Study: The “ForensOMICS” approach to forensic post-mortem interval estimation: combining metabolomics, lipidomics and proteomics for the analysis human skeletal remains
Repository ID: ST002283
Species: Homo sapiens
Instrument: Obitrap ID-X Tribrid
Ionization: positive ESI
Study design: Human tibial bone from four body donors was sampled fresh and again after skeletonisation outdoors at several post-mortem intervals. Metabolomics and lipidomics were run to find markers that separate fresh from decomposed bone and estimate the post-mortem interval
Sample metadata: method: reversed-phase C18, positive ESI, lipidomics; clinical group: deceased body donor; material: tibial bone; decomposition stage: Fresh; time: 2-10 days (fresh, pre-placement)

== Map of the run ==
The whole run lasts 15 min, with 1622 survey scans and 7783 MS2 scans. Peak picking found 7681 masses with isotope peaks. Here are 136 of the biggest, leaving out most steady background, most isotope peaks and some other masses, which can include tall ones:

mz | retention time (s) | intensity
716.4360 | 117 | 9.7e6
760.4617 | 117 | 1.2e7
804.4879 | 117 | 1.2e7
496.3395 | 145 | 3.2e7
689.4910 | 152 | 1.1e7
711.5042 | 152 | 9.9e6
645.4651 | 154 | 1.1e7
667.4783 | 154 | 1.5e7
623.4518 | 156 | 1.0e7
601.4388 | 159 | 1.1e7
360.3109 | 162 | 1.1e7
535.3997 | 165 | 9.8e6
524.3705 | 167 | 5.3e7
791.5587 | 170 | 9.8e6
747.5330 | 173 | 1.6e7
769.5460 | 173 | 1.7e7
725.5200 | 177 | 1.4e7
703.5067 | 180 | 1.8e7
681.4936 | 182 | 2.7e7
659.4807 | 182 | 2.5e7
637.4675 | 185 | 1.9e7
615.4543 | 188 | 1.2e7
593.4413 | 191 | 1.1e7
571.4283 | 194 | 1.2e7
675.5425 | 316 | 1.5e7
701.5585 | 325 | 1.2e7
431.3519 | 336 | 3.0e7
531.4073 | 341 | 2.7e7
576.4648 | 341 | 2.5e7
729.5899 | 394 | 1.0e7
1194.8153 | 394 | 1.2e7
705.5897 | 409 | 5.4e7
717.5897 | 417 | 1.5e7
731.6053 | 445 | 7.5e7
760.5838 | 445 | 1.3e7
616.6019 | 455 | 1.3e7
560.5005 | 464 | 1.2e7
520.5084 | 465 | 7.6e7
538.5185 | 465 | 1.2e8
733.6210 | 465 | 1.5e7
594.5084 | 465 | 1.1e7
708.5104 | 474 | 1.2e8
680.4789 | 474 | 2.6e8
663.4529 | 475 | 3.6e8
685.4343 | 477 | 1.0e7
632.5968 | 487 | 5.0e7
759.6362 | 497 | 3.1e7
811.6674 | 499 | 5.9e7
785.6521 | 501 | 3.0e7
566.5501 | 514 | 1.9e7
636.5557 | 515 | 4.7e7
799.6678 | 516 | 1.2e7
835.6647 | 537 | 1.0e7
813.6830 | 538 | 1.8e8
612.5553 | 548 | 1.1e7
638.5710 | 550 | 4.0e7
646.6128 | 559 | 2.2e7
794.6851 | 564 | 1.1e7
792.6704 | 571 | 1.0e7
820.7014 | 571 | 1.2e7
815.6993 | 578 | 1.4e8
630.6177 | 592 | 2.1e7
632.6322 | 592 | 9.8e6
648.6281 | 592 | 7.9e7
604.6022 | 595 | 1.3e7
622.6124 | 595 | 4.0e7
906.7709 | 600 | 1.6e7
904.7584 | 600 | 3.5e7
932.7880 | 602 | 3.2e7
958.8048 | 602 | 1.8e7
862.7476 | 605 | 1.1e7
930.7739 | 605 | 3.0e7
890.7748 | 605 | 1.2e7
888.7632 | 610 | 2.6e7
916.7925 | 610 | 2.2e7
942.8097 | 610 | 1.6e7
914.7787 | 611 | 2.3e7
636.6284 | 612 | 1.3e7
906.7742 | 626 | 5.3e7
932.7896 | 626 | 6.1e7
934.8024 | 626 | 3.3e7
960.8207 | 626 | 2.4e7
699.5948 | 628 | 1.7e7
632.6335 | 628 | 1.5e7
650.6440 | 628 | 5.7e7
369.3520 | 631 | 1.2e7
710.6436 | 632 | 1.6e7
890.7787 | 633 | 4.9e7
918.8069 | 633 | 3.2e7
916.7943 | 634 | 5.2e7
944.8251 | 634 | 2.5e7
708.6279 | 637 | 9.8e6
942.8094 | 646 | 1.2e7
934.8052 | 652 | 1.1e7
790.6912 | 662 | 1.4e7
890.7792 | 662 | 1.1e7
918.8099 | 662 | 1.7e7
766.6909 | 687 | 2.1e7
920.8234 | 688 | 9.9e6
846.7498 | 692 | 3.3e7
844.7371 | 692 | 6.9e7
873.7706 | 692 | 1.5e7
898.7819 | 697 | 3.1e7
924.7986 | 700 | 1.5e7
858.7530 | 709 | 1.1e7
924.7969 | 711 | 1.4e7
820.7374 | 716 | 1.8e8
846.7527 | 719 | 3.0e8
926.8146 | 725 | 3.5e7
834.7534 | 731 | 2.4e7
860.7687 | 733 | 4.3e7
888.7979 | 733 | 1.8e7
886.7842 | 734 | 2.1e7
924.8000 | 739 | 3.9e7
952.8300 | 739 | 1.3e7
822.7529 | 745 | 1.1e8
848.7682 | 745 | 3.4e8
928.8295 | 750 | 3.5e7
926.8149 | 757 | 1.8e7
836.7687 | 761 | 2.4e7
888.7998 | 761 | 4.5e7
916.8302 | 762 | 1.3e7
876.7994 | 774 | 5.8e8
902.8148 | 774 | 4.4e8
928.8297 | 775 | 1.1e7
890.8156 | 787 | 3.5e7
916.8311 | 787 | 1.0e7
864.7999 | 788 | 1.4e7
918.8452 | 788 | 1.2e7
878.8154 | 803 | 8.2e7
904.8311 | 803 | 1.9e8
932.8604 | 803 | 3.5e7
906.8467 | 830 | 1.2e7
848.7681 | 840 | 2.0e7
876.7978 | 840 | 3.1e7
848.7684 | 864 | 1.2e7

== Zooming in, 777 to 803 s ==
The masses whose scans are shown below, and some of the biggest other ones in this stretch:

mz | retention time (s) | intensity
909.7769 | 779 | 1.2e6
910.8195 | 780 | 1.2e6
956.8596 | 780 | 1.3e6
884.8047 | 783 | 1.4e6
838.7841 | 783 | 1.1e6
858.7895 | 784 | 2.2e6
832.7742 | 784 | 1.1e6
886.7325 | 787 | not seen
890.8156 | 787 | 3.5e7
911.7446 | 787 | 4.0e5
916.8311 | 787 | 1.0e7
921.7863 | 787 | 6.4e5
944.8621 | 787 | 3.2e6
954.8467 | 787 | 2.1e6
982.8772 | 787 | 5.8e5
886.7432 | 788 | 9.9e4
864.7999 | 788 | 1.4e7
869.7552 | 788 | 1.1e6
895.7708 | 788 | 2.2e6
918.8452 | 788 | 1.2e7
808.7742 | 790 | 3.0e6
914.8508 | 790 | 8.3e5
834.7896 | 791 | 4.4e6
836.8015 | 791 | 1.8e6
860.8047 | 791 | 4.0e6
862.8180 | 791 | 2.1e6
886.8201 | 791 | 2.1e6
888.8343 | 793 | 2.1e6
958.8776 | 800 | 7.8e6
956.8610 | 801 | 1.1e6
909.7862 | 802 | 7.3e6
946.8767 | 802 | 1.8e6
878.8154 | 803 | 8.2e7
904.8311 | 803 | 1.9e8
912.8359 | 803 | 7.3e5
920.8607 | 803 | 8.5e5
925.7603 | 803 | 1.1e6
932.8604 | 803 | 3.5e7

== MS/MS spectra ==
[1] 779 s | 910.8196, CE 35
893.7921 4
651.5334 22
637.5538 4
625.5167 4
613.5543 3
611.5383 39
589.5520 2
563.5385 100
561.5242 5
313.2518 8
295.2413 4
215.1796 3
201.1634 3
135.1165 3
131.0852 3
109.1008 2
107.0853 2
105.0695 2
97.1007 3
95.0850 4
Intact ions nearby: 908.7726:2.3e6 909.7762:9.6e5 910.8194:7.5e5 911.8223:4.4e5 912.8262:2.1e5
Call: Best ion formula, uncertain: C59H108NO5+.
Peak formulas, by exact mass:
893.7921 = C59H105O5+ (NH3 lost)
611.5383 = C41H71O3+
563.5385 = C37H71O3+
561.5242 = C37H69O3+
313.2518 = C22H33O+

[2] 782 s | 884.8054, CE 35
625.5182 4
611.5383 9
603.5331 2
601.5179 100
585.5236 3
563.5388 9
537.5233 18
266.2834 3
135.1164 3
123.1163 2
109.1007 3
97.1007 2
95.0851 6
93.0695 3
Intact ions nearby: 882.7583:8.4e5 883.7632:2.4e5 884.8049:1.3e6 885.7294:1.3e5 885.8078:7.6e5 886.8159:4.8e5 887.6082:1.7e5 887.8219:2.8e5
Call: C57H106NO5+; most likely C57H102O5 as [M+NH4]+. No structure assigned. Confidence 0.93. Likely class: Glycerolipids.
Peak formulas, by exact mass:
611.5383 = C41H71O3+
601.5179 = C39H69O4+
563.5388 = C37H71O3+
537.5233 = C35H69O3+
95.0851 = C7H11+

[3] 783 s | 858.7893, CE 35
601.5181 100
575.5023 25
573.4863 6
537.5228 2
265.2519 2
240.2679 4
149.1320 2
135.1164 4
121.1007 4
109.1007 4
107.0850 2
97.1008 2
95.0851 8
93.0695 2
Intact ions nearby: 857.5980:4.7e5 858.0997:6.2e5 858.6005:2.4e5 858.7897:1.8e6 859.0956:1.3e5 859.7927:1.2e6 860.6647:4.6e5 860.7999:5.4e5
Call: C55H104NO5+; most likely C55H100O5 as [M+NH4]+. No structure assigned. Confidence 0.92. Likely class: Glycerolipids.
Peak formulas, by exact mass:
601.5181 = C39H69O4+
575.5023 = C37H67O4+
573.4863 = C37H65O4+
95.0851 = C7H11+

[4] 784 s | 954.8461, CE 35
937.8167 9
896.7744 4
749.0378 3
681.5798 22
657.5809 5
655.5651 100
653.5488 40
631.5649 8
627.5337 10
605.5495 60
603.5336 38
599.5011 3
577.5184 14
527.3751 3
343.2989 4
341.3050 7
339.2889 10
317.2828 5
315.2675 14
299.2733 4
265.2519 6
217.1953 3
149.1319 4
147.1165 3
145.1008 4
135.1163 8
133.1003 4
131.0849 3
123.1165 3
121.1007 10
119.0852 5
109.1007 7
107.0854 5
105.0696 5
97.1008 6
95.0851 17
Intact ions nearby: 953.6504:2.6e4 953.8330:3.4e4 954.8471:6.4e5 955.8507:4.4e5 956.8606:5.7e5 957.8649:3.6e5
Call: C61H112NO6+; most likely C61H108O6 as [M+NH4]+. No structure assigned. Confidence 0.97. Likely class: Glycerolipids.
Peak formulas, by exact mass:
937.8167 = C61H109O6+ (NH3 lost)
681.5798 = C45H77O4+
657.5809 = C43H77O4+
655.5651 = C43H75O4+
653.5488 = C43H73O4+
631.5649 = C41H75O4+
627.5337 = C41H71O4+
605.5495 = C39H73O4+
603.5336 = C39H71O4+
577.5184 = C37H69O4+
343.2989 = C24H39O+
341.3050 = C21H41O3+
339.2889 = C21H39O3+
317.2828 = C22H37O+
315.2675 = C22H35O+
265.2519 = C18H33O+
149.1319 = C11H17+
135.1163 = C10H15+
121.1007 = C9H13+
119.0852 = C9H11+
109.1007 = C8H13+
107.0854 = C8H11+
105.0696 = C8H9+
97.1008 = C7H13+
95.0851 = C7H11+

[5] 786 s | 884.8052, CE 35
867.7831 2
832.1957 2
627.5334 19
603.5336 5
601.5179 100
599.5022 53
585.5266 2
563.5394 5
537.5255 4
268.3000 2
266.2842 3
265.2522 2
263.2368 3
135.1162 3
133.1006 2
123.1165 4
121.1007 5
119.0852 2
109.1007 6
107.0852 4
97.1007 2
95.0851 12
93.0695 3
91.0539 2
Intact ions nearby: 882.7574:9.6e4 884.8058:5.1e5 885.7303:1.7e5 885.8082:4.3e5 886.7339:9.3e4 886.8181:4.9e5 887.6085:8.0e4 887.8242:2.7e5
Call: C57H106NO5+; most likely C57H102O5 as [M+NH4]+. No structure assigned. Confidence 0.92. Likely class: Glycerolipids.
Peak formulas, by exact mass:
627.5334 = C41H71O4+
603.5336 = C39H71O4+
601.5179 = C39H69O4+
599.5022 = C39H67O4+
563.5394 = C37H71O3+
121.1007 = C9H13+
109.1007 = C8H13+
95.0851 = C7H11+

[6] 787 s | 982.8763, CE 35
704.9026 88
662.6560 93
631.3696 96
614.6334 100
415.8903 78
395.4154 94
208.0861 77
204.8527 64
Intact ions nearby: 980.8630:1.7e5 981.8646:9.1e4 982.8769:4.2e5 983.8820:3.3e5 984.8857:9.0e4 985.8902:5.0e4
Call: Best ion formula, uncertain: C63H116NO6+.

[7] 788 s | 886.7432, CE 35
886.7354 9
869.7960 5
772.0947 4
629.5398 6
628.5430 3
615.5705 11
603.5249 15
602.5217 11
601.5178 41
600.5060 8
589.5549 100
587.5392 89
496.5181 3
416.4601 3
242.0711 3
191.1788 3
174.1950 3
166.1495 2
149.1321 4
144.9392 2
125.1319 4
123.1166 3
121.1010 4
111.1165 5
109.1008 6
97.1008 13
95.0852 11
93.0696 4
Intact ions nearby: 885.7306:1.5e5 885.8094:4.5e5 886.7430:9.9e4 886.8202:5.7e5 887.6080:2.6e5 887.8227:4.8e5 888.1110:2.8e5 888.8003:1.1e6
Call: Best ion formula, uncertain: C53H101NNaO7+. This ion alone may not settle the call. Confidence 0.59. The spectrum may be mixed.
Peak formulas, by exact mass:
886.7354 = C53H101NNaO7+ precursor
615.5705 = C41H75O3+
601.5178 = C39H69O4+
589.5549 = C39H73O3+
587.5392 = C39H71O3+
149.1321 = C11H17+
111.1165 = C8H15+
109.1008 = C8H13+
97.1008 = C7H13+
95.0852 = C7H11+

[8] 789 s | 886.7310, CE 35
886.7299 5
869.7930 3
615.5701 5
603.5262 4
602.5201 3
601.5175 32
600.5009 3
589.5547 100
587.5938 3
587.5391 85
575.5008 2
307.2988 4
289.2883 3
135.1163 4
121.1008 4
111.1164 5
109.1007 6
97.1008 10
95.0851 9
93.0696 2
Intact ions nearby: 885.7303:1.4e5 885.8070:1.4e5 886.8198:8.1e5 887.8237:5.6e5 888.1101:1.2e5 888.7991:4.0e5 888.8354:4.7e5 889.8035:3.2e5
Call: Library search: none. No confident formula. Fragments with one fitting formula: 109.1007 C8H13+, 97.1008 C7H13+, 95.0851 C7H11+.

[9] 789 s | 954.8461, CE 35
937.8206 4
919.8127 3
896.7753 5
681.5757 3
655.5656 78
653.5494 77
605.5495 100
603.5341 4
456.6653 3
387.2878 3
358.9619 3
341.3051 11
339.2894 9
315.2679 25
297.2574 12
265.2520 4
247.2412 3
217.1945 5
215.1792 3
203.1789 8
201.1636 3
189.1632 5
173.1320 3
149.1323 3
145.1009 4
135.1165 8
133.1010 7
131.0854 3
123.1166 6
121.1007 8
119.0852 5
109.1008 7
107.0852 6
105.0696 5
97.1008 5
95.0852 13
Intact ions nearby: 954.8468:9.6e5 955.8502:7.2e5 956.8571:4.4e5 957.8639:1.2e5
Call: [M+NH4]+ of TG 58:5, C61H108O6 (rule-based lipid annotation).
Peak formulas, by exact mass:
937.8206 = C61H109O6+ (NH3 lost)
655.5656 = C43H75O4+
653.5494 = C43H73O4+
605.5495 = C39H73O4+
341.3051 = C21H41O3+
339.2894 = C21H39O3+
315.2679 = C22H35O+
297.2574 = C22H33+
217.1945 = C16H25+
203.1789 = C15H23+
189.1632 = C14H21+
135.1165 = C10H15+
123.1166 = C9H15+
121.1007 = C9H13+
119.0852 = C9H11+
109.1008 = C8H13+
107.0852 = C8H11+
105.0696 = C8H9+
97.1008 = C7H13+
95.0852 = C7H11+

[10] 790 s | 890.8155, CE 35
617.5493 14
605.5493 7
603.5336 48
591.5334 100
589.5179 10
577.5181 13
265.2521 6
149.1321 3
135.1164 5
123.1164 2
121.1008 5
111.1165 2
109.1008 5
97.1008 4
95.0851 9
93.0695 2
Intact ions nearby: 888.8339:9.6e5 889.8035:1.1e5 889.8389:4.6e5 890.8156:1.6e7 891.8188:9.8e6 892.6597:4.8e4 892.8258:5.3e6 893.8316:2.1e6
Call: triacylglycerol; TG 53:2; C56H104O6; [M+NH4]+. Only the total of carbons and double bonds is known.
Peak formulas, by exact mass:
617.5493 = C40H73O4+
605.5493 = C39H73O4+
603.5336 = C39H71O4+
591.5334 = C38H71O4+
589.5179 = C38H69O4+
577.5181 = C37H69O4+
265.2521 = C18H33O+
135.1164 = C10H15+
121.1008 = C9H13+
109.1008 = C8H13+
97.1008 = C7H13+
95.0851 = C7H11+

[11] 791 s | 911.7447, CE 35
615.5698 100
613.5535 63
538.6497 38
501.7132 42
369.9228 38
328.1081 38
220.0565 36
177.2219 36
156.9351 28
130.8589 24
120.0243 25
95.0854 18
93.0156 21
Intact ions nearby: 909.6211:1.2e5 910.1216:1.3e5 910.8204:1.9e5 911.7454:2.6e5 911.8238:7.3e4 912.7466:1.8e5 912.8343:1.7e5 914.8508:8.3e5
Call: Elutes with scan 10, and the two masses fit one molecule, C56H104O6, as [M+NH4]+ there and [M+K]+ here. The ion is then C56H104KO6+.

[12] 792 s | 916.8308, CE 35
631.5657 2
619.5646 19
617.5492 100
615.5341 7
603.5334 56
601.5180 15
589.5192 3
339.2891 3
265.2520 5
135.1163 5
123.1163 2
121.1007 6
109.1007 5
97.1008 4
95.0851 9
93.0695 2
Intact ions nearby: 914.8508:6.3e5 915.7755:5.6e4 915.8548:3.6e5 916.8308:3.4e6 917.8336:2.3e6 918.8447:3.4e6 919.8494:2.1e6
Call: triacylglycerol; TG 55:3; C58H106O6; [M+NH4]+. Sum composition; the individual chains are not resolved.
Peak formulas, by exact mass:
619.5646 = C40H75O4+
617.5492 = C40H73O4+
615.5341 = C40H71O4+
603.5334 = C39H71O4+
601.5180 = C39H69O4+
265.2520 = C18H33O+
135.1163 = C10H15+
121.1007 = C9H13+
109.1007 = C8H13+
95.0851 = C7H11+

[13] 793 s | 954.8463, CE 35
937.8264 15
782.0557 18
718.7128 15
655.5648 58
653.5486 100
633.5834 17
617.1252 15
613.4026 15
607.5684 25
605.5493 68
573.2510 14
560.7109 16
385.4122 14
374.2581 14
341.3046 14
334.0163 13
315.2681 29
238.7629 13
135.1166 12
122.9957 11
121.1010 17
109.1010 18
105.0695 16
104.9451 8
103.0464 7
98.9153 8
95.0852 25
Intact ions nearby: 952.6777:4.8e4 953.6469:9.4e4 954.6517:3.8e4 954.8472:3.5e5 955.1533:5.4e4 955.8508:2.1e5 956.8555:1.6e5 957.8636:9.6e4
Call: The ion is C61H112NO6+. Confidence 1.00. Likely class: Glycerolipids.
Peak formulas, by exact mass:
655.5648 = C43H75O4+
653.5486 = C43H73O4+
633.5834 = C44H75NO+•
607.5684 = C42H73NO+•
605.5493 = C39H73O4+
374.2581 = C27H34O+•
341.3046 = C21H41O3+
315.2681 = C22H35O+
135.1166 = C10H15+
121.1010 = C9H13+
109.1010 = C8H13+
105.0695 = C8H9+
95.0852 = C7H11+

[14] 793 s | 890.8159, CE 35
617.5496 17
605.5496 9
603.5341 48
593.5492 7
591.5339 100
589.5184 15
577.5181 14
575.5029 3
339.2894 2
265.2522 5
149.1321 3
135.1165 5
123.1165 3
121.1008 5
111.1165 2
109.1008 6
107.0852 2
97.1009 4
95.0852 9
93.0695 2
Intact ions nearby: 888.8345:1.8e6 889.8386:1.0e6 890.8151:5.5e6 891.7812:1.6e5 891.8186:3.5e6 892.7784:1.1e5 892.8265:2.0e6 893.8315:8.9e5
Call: triacylglycerol; TG 53:2; C56H104O6; [M+NH4]+.
Peak formulas, by exact mass:
617.5496 = C40H73O4+
605.5496 = C39H73O4+
603.5341 = C39H71O4+
593.5492 = C38H73O4+
591.5339 = C38H71O4+
589.5184 = C38H69O4+
577.5181 = C37H69O4+
265.2522 = C18H33O+
135.1165 = C10H15+
121.1008 = C9H13+
109.1008 = C8H13+
97.1009 = C7H13+
95.0852 = C7H11+

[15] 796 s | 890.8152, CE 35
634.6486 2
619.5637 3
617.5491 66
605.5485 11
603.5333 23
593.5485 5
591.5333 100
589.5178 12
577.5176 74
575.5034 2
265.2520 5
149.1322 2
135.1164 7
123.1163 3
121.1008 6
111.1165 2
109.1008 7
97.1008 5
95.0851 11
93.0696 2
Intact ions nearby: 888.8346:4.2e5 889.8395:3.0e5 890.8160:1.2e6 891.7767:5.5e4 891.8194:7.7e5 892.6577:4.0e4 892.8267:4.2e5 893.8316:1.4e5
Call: [M+NH4]+ of TG 53:2, C56H104O6 (rule-based lipid annotation).
Peak formulas, by exact mass:
617.5491 = C40H73O4+
605.5485 = C39H73O4+
603.5333 = C39H71O4+
593.5485 = C38H73O4+
591.5333 = C38H71O4+
589.5178 = C38H69O4+
577.5176 = C37H69O4+
265.2520 = C18H33O+
135.1164 = C10H15+
121.1008 = C9H13+
109.1008 = C8H13+
97.1008 = C7H13+
95.0851 = C7H11+

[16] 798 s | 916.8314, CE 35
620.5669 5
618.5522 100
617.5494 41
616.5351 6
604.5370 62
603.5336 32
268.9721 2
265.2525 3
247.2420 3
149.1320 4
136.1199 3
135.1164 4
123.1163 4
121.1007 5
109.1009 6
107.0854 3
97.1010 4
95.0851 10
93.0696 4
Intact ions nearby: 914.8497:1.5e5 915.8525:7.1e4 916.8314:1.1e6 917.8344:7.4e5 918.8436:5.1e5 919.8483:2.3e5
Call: Level 3: TG 55:3 | C58H106O6 | [M+NH4]+. Only the total of carbons and double bonds is known.
Peak formulas, by exact mass:
617.5494 = C40H73O4+
603.5336 = C39H71O4+
135.1164 = C10H15+
121.1007 = C9H13+
109.1009 = C8H13+
97.1010 = C7H13+
95.0851 = C7H11+
93.0696 = C7H9+

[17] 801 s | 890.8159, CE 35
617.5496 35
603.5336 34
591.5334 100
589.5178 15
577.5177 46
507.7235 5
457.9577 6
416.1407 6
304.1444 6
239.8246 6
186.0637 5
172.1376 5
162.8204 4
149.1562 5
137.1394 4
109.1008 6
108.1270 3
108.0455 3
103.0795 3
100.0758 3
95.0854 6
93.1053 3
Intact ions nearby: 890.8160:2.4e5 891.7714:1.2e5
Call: Lipid: TG 53:2 (C56H104O6, [M+NH4]+). Sum composition; the individual chains are not resolved.
Peak formulas, by exact mass:
617.5496 = C40H73O4+
603.5336 = C39H71O4+
591.5334 = C38H71O4+
589.5178 = C38H69O4+
577.5177 = C37H69O4+
109.1008 = C8H13+
95.0854 = C7H11+

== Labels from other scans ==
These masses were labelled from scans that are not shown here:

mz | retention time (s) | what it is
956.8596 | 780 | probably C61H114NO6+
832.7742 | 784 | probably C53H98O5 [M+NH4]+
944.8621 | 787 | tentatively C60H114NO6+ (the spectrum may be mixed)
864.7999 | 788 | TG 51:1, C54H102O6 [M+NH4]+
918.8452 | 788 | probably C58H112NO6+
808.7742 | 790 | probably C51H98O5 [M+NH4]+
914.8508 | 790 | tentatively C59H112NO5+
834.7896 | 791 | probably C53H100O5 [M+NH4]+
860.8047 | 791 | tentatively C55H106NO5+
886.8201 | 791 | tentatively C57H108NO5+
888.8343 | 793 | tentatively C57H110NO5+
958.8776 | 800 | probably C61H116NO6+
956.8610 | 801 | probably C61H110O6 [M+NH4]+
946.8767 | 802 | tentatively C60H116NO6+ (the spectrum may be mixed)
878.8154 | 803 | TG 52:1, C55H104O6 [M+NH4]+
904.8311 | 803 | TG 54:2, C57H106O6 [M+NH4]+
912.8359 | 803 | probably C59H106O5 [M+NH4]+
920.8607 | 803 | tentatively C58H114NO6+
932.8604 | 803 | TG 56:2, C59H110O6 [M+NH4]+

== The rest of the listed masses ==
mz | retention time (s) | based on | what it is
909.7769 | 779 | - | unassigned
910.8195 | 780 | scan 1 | tentatively C59H108NO5+
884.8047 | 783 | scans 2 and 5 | probably C57H102O5 [M+NH4]+
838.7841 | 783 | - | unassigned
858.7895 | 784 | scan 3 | probably C55H100O5 [M+NH4]+
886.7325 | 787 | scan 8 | unassigned
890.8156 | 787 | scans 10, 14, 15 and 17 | TG 53:2, C56H104O6 [M+NH4]+
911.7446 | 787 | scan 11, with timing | probably [M+K]+ of the molecule that gives 890.8156 (TG 53:2)
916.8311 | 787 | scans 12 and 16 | TG 55:3, C58H106O6 [M+NH4]+
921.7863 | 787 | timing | probably [M+Na]+ of the molecule that gives 916.8311 (TG 55:3)
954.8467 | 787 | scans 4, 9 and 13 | TG 58:5, C61H108O6 [M+NH4]+
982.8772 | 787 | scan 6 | tentatively C63H116NO6+
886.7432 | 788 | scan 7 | tentatively C53H101NNaO7+ (the spectrum may be mixed)
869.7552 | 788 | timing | probably [M+Na]+ of the molecule that gives 864.7999 (TG 51:1)
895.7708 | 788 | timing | probably [M+Na]+ of the molecule that gives 890.8156 (TG 53:2)
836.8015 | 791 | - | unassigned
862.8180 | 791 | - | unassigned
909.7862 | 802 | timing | probably [M+Na]+ of the molecule that gives 904.8311 (TG 54:2)
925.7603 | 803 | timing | probably [M+K]+ of the molecule that gives 904.8311 (TG 54:2)

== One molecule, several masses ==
- At 787 s, 3 masses probably come from one molecule, TG 53:2 (C56H104O6): 890.8156 [M+NH4]+, 895.7708 [M+Na]+ and 911.7446 [M+K]+.
- At 787 s, 2 masses probably come from one molecule, TG 55:3 (C58H106O6): 916.8311 [M+NH4]+ and 921.7863 [M+Na]+.
- At 788 s, 2 masses probably come from one molecule, TG 51:1 (C54H102O6): 864.7999 [M+NH4]+ and 869.7552 [M+Na]+.
- At 803 s, 3 masses probably come from one molecule, TG 54:2 (C57H106O6): 904.8311 [M+NH4]+, 909.7862 [M+Na]+ and 925.7603 [M+K]+.